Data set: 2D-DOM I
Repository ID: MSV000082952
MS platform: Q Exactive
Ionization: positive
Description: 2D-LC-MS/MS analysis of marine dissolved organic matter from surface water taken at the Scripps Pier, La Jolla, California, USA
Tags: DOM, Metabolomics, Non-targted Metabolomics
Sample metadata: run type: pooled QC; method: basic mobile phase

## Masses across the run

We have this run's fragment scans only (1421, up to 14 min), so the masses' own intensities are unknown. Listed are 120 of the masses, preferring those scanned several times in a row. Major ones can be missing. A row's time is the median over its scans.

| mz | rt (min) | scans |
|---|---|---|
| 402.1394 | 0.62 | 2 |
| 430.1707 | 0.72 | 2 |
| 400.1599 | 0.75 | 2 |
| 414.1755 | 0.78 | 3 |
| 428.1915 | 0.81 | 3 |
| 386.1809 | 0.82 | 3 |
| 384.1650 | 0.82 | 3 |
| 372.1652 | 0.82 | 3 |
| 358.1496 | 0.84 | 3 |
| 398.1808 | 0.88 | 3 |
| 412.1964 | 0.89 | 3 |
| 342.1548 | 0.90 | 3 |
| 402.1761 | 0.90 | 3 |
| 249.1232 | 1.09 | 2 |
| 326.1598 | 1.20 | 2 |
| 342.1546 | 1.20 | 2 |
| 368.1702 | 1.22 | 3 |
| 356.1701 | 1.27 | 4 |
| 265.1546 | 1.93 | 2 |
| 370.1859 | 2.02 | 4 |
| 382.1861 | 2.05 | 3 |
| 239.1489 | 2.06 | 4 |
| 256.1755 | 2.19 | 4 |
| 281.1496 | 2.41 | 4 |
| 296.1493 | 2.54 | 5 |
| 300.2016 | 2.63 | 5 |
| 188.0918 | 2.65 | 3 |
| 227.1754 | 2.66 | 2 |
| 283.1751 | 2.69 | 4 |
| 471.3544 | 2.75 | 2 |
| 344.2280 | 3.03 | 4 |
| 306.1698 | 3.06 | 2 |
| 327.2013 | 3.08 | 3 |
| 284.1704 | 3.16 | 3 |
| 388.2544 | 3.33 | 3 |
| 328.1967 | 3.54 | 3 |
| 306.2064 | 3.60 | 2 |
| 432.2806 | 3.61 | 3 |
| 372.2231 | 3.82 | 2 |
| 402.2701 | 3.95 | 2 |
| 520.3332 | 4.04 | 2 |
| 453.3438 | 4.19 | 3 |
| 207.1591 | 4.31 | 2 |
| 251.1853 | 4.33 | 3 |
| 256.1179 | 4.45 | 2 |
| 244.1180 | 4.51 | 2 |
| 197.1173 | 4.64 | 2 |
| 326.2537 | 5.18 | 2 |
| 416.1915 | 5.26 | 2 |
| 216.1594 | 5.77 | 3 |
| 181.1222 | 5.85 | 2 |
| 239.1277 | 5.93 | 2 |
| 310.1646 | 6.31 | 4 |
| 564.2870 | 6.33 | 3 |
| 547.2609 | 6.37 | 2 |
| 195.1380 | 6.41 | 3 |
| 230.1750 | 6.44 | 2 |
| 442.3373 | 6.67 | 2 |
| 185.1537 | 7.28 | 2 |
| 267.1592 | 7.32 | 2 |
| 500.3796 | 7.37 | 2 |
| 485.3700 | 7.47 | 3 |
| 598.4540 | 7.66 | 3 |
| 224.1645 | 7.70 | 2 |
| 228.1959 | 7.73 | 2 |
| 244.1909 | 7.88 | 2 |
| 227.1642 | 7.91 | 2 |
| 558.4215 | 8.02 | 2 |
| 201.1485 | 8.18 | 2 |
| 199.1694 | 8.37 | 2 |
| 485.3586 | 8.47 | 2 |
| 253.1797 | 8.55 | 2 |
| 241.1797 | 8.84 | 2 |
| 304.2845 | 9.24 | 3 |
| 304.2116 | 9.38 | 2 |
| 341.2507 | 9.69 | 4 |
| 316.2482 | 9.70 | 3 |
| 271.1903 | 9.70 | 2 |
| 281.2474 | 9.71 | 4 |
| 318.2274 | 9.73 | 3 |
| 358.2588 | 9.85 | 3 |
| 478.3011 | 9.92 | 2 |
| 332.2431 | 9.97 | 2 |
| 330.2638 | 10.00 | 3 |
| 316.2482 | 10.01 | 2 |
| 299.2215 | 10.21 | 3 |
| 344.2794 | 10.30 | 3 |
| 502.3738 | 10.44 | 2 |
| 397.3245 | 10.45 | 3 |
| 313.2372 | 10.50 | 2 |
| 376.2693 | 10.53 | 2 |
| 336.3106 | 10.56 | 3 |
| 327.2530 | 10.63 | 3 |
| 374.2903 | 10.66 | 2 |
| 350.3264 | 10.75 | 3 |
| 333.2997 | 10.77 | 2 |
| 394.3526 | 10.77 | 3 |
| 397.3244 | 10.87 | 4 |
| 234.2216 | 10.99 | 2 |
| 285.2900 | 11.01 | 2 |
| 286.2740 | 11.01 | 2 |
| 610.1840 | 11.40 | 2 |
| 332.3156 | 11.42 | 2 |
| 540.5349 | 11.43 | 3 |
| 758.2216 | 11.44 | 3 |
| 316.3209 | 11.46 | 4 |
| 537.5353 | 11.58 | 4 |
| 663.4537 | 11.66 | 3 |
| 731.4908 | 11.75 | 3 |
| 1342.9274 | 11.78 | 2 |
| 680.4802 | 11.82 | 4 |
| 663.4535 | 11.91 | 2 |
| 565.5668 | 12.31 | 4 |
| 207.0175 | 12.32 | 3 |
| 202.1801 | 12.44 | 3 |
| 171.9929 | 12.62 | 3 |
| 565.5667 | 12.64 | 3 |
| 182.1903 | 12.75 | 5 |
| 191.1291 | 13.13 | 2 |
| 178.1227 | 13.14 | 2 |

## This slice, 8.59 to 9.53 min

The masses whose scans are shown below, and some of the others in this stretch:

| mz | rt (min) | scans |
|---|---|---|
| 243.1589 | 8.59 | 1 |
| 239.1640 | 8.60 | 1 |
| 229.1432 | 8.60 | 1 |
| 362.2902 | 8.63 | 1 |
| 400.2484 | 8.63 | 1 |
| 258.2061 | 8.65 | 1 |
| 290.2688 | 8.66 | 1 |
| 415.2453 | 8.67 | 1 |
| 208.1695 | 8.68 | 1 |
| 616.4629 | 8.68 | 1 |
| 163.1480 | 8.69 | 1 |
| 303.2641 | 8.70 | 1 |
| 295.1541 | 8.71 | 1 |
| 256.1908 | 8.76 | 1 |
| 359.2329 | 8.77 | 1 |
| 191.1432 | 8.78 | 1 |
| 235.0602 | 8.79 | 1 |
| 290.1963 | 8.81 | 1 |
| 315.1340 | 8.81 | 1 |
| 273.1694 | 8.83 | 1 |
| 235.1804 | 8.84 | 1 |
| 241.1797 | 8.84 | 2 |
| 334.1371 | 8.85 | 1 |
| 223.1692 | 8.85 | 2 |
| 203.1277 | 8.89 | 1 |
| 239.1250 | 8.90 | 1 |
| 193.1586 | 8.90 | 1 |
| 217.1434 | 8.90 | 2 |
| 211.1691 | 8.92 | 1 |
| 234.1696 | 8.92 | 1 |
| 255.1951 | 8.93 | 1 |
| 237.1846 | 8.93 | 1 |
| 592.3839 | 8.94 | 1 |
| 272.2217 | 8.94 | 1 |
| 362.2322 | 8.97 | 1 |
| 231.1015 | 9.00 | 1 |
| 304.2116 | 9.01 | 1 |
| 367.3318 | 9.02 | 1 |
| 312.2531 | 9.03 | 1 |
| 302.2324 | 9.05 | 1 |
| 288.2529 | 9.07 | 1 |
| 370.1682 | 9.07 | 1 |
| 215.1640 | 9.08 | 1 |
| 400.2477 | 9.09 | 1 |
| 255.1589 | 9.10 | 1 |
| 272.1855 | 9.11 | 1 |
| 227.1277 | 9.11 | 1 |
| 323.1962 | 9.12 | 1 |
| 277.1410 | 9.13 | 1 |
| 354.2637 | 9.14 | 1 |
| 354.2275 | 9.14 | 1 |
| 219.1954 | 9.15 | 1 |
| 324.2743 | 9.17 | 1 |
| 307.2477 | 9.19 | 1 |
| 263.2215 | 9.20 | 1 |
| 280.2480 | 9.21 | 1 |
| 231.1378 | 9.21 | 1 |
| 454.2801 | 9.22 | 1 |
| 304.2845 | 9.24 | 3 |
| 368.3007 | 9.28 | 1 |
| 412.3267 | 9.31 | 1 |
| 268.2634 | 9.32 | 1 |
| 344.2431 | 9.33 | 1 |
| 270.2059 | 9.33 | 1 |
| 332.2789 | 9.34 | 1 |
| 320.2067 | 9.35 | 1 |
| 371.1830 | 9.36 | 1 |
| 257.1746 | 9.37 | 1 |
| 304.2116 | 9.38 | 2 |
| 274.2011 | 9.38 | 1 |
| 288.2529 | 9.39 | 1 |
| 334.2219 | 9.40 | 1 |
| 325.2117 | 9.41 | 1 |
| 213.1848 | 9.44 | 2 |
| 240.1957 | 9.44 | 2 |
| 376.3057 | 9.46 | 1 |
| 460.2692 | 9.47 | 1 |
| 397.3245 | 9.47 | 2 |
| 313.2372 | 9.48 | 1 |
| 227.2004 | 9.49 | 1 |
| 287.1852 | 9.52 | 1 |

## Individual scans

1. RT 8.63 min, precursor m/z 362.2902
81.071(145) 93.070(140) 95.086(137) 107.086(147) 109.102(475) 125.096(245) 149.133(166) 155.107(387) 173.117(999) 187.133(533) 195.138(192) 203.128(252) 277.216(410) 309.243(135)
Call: Likely formula C19H36O5 ([M+NH4]+, ion C19H40NO5+). Estimated probability 0.95. Class: Fatty Acyls.

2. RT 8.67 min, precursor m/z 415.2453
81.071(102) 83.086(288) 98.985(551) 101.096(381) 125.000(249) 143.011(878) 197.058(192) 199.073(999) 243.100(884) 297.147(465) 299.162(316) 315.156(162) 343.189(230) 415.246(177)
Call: [M+H]+ of C18H39O8P; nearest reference CCCCOCCOP(=O)(OCCOCCCC)OCCOCCC(C)O, or a close isomer.

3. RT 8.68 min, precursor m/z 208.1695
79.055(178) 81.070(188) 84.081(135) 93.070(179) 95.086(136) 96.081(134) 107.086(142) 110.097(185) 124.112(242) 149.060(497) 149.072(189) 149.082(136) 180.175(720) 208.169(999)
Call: Composition C13H22NO+; not identified further. Estimated probability 0.93.
Ranked candidates for C13H23NO2 [M+H-H2O]+:
  12-cyanododecanoic acid, N#CCCCCCCCCCCCC(=O)O, p=42%
  something else, p=58%

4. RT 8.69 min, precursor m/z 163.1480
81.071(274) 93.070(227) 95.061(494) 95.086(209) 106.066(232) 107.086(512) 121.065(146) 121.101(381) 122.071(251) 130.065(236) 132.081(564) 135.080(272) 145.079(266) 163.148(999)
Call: Composition C12H19+; not identified further. Possibly formed in the source.

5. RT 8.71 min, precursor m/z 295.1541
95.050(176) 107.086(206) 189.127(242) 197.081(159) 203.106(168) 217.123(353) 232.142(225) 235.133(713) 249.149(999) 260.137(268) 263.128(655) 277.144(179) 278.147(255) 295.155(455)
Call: Likely formula C16H22O5 ([M+H]+, ion C16H23O5+). Estimated probability 0.84.

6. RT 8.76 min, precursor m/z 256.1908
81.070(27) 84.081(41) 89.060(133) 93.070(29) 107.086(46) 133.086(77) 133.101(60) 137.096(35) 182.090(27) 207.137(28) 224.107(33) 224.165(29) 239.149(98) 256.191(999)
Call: Ion formula probably C14H26NO3+. Estimated probability 0.68.

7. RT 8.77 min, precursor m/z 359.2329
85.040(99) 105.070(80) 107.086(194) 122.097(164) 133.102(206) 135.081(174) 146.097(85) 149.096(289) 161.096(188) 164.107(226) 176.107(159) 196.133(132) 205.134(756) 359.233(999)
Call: Composition C21H31N2O3+; not identified further. Estimated probability 0.93.

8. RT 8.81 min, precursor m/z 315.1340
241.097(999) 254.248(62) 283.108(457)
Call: Likely formula C17H18N2O4 ([M+H]+, ion C17H19N2O4+). Estimated probability 0.88.

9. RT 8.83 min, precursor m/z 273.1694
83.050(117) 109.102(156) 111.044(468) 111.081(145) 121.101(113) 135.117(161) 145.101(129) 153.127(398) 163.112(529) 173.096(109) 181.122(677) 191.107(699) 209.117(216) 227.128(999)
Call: Likely formula C14H24O5 ([M+H]+, ion C14H25O5+). Estimated probability 1.00.

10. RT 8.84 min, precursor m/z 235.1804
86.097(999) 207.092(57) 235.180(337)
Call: Likely formula C14H22N2O ([M+H]+, ion C14H23N2O+). Estimated probability 0.96.

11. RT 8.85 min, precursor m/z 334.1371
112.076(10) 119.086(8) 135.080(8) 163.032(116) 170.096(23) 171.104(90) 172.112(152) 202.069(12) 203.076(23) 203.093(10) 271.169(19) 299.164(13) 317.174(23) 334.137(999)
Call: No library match. Ranked ion formulas (unconfirmed): C20H20N3S+ 0.90. By mass alone: 170.096 C12H12N+, 119.086 C9H11+.

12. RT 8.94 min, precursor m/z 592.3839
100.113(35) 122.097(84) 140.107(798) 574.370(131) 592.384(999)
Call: Composition C33H54NO8+; not identified further. Estimated probability 0.91.

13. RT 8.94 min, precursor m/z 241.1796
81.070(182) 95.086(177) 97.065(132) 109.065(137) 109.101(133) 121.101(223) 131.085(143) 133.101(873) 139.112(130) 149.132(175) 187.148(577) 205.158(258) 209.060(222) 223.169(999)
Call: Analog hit: FA 18:2;O | [M+H]+ | delta -56.0626 | -C4H8. Formula C14H24O3, [M+H]+. The scaffold is a hypothesis.

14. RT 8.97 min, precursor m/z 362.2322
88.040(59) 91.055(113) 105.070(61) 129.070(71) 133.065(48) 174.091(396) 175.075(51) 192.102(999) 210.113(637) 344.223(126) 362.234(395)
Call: Likely formula C21H31NO4 ([M+H]+, ion C21H32NO4+). Estimated probability 0.71.

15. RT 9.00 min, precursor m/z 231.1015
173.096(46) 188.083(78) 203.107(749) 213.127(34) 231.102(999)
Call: Composition C14H15O3+; not identified further. Estimated probability 0.99.

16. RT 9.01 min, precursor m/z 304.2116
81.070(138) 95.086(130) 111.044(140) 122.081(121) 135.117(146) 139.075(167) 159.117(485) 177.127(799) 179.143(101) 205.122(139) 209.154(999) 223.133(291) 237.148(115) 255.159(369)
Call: Composition C15H30NO5+; not identified further. Estimated probability 1.00.

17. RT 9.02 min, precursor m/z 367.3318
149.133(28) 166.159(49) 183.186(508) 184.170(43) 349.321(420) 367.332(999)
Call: Composition C22H43N2O2+; not identified further. Estimated probability 0.98. Class: Lactams.

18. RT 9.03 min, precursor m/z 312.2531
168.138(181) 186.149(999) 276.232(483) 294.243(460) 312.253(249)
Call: Likely formula C18H33NO3 ([M+H]+, ion C18H34NO3+). Estimated probability 0.87.

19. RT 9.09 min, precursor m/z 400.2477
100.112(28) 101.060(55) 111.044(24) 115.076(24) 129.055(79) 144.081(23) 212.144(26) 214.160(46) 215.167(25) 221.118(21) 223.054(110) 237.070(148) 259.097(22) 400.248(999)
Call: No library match. Formula: undetermined. By mass alone: 129.055 C6H9O3+, 115.076 C6H11O2+, 111.044 C6H7O2+, 101.060 C5H9O2+, 100.112 C6H14N+.

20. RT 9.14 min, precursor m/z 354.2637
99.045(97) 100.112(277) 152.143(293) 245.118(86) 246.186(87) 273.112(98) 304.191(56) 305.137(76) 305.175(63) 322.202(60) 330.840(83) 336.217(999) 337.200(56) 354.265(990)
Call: Ion formula probably C20H36NO4+.

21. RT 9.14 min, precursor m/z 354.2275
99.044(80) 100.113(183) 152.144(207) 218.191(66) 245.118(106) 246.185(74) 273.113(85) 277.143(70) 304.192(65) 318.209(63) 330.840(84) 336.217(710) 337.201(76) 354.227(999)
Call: Composition C19H32NO5+; not identified further. Estimated probability 0.97.

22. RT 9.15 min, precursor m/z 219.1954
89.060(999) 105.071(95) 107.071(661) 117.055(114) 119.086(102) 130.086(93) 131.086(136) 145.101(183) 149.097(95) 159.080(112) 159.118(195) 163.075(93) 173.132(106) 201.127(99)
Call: Likely formula C12H26O3 ([M+H]+, ion C12H27O3+). Estimated probability 0.94.

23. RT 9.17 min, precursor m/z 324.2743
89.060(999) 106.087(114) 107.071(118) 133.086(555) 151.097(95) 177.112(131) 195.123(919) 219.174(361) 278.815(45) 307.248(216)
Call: [M+NH4]+ of C16H34O5, probably CCCCCCCCOCCOCCOCCOCCO. Estimated probability 0.71.
Ranked candidates for C16H34O5 [M+NH4]+:
  CCCCCCCCOCCOCCOCCOCCO, p=71%
  something else, p=29%

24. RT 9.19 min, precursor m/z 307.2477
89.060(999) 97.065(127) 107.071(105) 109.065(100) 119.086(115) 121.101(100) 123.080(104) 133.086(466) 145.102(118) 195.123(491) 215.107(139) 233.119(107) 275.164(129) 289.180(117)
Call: Appears at about the same time as scan 23, and together they fit one molecule, C16H34O5, as [M+NH4]+ there and [M+H]+ here. So this ion is probably C16H35O5+.
Ranked candidates for C16H34O5 [M+H]+:
  CCCCCCCCOCCOCCOCCOCCO, p=10%
  something else, p=90%

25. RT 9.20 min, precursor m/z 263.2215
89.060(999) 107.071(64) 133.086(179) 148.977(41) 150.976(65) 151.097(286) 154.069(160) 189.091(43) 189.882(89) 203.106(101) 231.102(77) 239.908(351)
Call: Likely formula C14H30O4 ([M+H]+, ion C14H31O4+). Estimated probability 0.94. Class: Organooxygen compounds.
Ranked candidates for C14H30O4 [M+H]+:
  2-[2-(2-octoxyethoxy)ethoxy]ethanol, CCCCCCCCOCCOCCOCCO, p=19%
  something else, p=81%

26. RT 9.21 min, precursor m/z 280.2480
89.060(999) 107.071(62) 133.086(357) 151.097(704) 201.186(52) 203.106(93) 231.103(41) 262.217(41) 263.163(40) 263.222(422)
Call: Comes out with scan 25, and the two masses fit one molecule, C14H30O4, as [M+H]+ there and [M+NH4]+ here. Tentatively 2-[2-(2-octoxyethoxy)ethoxy]ethanol, CCCCCCCCOCCOCCOCCO or a related isomer (C14H30O4, [M+NH4]+). Estimated probability 0.52.
Ranked candidates for C14H30O4 [M+NH4]+:
  2-[2-(2-octoxyethoxy)ethoxy]ethanol, CCCCCCCCOCCOCCOCCO, p=43%
  something else, p=57%

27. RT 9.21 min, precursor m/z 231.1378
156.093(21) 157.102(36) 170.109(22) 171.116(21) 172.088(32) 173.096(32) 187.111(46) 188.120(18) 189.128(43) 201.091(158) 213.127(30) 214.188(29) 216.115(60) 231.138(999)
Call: Composition C15H19O2+; not identified further. Estimated probability 1.00.

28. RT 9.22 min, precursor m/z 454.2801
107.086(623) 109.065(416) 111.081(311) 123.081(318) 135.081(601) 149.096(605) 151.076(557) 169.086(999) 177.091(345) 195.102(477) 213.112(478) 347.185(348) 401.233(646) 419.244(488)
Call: Likely formula C24H36O7 ([M+NH4]+, ion C24H40NO7+). Estimated probability 0.99.

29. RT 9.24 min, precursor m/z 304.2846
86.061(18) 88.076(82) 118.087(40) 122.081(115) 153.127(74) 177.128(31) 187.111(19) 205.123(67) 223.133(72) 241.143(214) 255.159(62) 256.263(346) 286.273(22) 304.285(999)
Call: Composition C17H38NO3+; not identified further. Estimated probability 0.95.
Ranked candidates for C17H37NO3 [M+H]+:
  N,N-bis(2-hydroxyethyl)tridecan-1-amine oxide, CCCCCCCCCCCCC[N+]([O-])(CCO)CCO, p=39%
  something else, p=61%

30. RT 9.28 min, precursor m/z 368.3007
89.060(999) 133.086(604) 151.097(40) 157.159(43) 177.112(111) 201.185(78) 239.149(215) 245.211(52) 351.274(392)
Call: Likely formula C18H38O6 ([M+NH4]+, ion C18H42NO6+). Estimated probability 0.97. Class: Organooxygen compounds.
Ranked candidates for C18H38O6 [M+NH4]+:
  3,6,9,12,15-Pentaoxatricosan-1-ol, CCCCCCCCOCCOCCOCCOCCOCCO, p=13%
  something else, p=87%

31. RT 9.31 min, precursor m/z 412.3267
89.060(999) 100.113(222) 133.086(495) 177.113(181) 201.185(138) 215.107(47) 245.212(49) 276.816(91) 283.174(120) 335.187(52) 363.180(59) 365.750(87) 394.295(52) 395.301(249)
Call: Composition C20H46NO7+; not identified further. Estimated probability 1.00. Class: Organooxygen compounds.

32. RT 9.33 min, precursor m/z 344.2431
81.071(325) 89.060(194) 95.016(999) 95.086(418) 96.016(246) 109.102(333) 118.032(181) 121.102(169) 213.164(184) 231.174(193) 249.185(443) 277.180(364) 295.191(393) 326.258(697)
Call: Likely formula C18H30O5 ([M+NH4]+, ion C18H34NO5+). Estimated probability 0.94.

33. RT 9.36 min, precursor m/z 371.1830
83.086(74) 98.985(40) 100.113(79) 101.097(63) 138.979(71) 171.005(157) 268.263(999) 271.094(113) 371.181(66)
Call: Likely formula C15H31O8P ([M+H]+, ion C15H32O8P+). Some main peaks are unassigned, so the spectrum may be mixed.

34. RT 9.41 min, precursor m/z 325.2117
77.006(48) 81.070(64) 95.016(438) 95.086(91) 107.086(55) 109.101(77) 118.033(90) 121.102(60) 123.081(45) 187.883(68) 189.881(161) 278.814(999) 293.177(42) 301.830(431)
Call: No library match. Formula: undetermined. By mass alone: 121.102 C9H13+, 109.101 C8H13+, 107.086 C8H11+, 95.086 C7H11+, 81.070 C6H9+.

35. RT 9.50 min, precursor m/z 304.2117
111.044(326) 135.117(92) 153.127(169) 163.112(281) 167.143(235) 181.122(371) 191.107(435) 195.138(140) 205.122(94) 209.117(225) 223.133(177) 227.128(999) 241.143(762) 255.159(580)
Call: Likely formula C15H26O5 ([M+NH4]+, ion C15H30NO5+). Estimated probability 0.90.

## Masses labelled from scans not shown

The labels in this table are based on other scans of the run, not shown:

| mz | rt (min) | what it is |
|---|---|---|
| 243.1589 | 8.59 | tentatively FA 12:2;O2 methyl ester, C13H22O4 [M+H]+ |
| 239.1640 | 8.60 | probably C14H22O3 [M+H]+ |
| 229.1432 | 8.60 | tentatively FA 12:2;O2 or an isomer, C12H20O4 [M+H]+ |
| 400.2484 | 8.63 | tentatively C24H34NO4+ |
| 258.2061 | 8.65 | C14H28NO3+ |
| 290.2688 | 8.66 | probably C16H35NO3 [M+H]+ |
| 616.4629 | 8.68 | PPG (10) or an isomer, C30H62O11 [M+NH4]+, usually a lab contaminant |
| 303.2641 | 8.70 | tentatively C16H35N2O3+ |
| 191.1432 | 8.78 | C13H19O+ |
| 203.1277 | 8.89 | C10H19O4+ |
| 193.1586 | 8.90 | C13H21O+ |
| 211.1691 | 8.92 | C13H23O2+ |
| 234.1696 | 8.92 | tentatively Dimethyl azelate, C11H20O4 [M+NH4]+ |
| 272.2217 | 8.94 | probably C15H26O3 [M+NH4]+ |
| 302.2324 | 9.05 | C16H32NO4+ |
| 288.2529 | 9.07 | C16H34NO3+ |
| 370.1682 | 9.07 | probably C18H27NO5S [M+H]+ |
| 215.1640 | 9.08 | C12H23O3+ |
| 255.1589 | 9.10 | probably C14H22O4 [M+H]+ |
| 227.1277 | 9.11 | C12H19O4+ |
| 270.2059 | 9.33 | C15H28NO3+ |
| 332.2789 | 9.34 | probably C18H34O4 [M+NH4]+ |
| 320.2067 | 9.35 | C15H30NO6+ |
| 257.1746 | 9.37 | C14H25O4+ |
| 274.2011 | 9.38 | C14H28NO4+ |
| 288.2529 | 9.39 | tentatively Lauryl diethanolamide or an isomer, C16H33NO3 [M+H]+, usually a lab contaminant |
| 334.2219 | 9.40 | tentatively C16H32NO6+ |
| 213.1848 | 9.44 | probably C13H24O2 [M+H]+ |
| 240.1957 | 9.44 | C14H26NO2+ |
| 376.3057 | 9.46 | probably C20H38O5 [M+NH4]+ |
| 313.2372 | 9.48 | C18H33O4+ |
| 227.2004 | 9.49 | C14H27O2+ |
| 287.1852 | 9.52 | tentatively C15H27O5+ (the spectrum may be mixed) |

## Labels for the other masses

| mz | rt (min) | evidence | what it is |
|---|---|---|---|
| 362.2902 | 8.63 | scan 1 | probably C19H36O5 [M+NH4]+ |
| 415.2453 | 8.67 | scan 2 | tentatively CCCCOCCOP(=O)(OCCOCCCC)OCCOCCC(C)O or an isomer, C18H39O8P [M+H]+, usually a lab contaminant |
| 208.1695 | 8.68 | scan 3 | C13H22NO+ |
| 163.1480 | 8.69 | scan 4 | probably C12H19+ |
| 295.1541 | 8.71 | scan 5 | probably C16H22O5 [M+H]+ |
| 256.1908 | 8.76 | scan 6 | tentatively C14H26NO3+ |
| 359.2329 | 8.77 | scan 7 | C21H31N2O3+ |
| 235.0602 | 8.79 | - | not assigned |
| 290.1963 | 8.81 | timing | probably [M+NH4]+ of the molecule that gives 273.1694 (C14H24O5) |
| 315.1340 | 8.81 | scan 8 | probably C17H18N2O4 [M+H]+ |
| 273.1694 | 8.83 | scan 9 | probably C14H24O5 [M+H]+ |
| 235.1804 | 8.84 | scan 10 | probably C14H22N2O [M+H]+ |
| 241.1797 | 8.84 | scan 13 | probably C14H24O3 [M+H]+ |
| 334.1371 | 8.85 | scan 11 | not assigned |
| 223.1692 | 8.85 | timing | probably [M+H-H2O]+ of the molecule that gives 241.1797 (C14H24O3) |
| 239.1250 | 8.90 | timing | probably [M+Na]+ of the molecule that gives 234.1696 (tentatively Dimethyl azelate) |
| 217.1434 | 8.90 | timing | probably [M+H]+ of the molecule that gives 234.1696 (tentatively Dimethyl azelate) |
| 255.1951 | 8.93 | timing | probably [M+H]+ of the molecule that gives 272.2217 (C15H26O3) |
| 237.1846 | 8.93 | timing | probably [M+H-H2O]+ of the molecule that gives 272.2217 (C15H26O3) |
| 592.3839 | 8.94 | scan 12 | C33H54NO8+ |
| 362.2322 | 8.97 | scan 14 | probably C21H31NO4 [M+H]+ |
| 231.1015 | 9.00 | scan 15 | C14H15O3+ |
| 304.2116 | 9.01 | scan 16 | C15H30NO5+ |
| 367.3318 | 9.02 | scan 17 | C22H43N2O2+ |
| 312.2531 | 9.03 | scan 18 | probably C18H33NO3 [M+H]+ |
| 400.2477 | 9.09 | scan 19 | not assigned |
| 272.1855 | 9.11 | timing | probably [M+NH4]+ of the molecule that gives 255.1589 (C14H22O4) |
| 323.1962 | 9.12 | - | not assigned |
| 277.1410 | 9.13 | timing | probably [M+Na]+ of the molecule that gives 255.1589 (C14H22O4) |
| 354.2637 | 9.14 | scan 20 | tentatively C20H36NO4+ |
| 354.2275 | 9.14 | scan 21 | C19H32NO5+ |
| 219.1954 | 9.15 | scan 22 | probably C12H26O3 [M+H]+ |
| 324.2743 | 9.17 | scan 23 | likely CCCCCCCCOCCOCCOCCOCCO, C16H34O5 [M+NH4]+, usually a lab contaminant |
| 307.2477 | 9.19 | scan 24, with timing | probably [M+H]+ of the molecule that gives 324.2743 (likely CCCCCCCCOCCOCCOCCOCCO), usually a lab contaminant |
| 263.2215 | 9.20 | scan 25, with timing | probably [M+H]+ of the molecule that gives 280.2480 (tentatively 2-[2-(2-octoxyethoxy)ethoxy]ethanol or an isomer), usually a lab contaminant |
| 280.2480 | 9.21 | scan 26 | tentatively 2-[2-(2-octoxyethoxy)ethoxy]ethanol or an isomer, C14H30O4 [M+NH4]+, usually a lab contaminant |
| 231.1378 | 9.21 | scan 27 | C15H19O2+ |
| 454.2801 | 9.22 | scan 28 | probably C24H36O7 [M+NH4]+ |
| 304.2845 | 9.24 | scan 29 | C17H38NO3+ |
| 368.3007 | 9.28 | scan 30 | probably C18H38O6 [M+NH4]+ |
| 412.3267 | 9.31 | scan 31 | C20H46NO7+ |
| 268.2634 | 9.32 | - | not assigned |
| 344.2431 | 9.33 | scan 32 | probably C18H30O5 [M+NH4]+ |
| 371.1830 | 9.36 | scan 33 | probably C15H31O8P [M+H]+ (the spectrum may be mixed) |
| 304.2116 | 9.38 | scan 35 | probably C15H26O5 [M+NH4]+ |
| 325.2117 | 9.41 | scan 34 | not assigned |
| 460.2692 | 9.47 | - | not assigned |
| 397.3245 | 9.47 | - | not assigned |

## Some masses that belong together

- At 8.83 min, 2 masses probably come from one molecule, C14H24O5: 273.1694 [M+H]+ and 290.1963 [M+NH4]+.
- At 8.84 min, 2 masses probably come from one molecule, C14H24O3: 241.1797 [M+H]+ and 223.1692 [M+H-H2O]+.
- At 8.92 min, 3 masses probably come from one molecule, tentatively Dimethyl azelate (C11H20O4): 234.1696 [M+NH4]+, 217.1434 [M+H]+ and 239.1250 [M+Na]+.
- At 8.94 min, 3 masses probably come from one molecule, C15H26O3: 272.2217 [M+NH4]+, 255.1951 [M+H]+ and 237.1846 [M+H-H2O]+.
- At 9.10 min, 3 masses probably come from one molecule, C14H22O4: 255.1589 [M+H]+, 277.1410 [M+Na]+ and 272.1855 [M+NH4]+.
- At 9.17 min, 2 masses probably come from one molecule, likely CCCCCCCCOCCOCCOCCOCCO (C16H34O5), usually a lab contaminant: 324.2743 [M+NH4]+ and 307.2477 [M+H]+.
- At 9.21 min, 2 masses probably come from one molecule, tentatively 2-[2-(2-octoxyethoxy)ethoxy]ethanol or an isomer (C14H30O4), usually a lab contaminant: 280.2480 [M+NH4]+ and 263.2215 [M+H]+.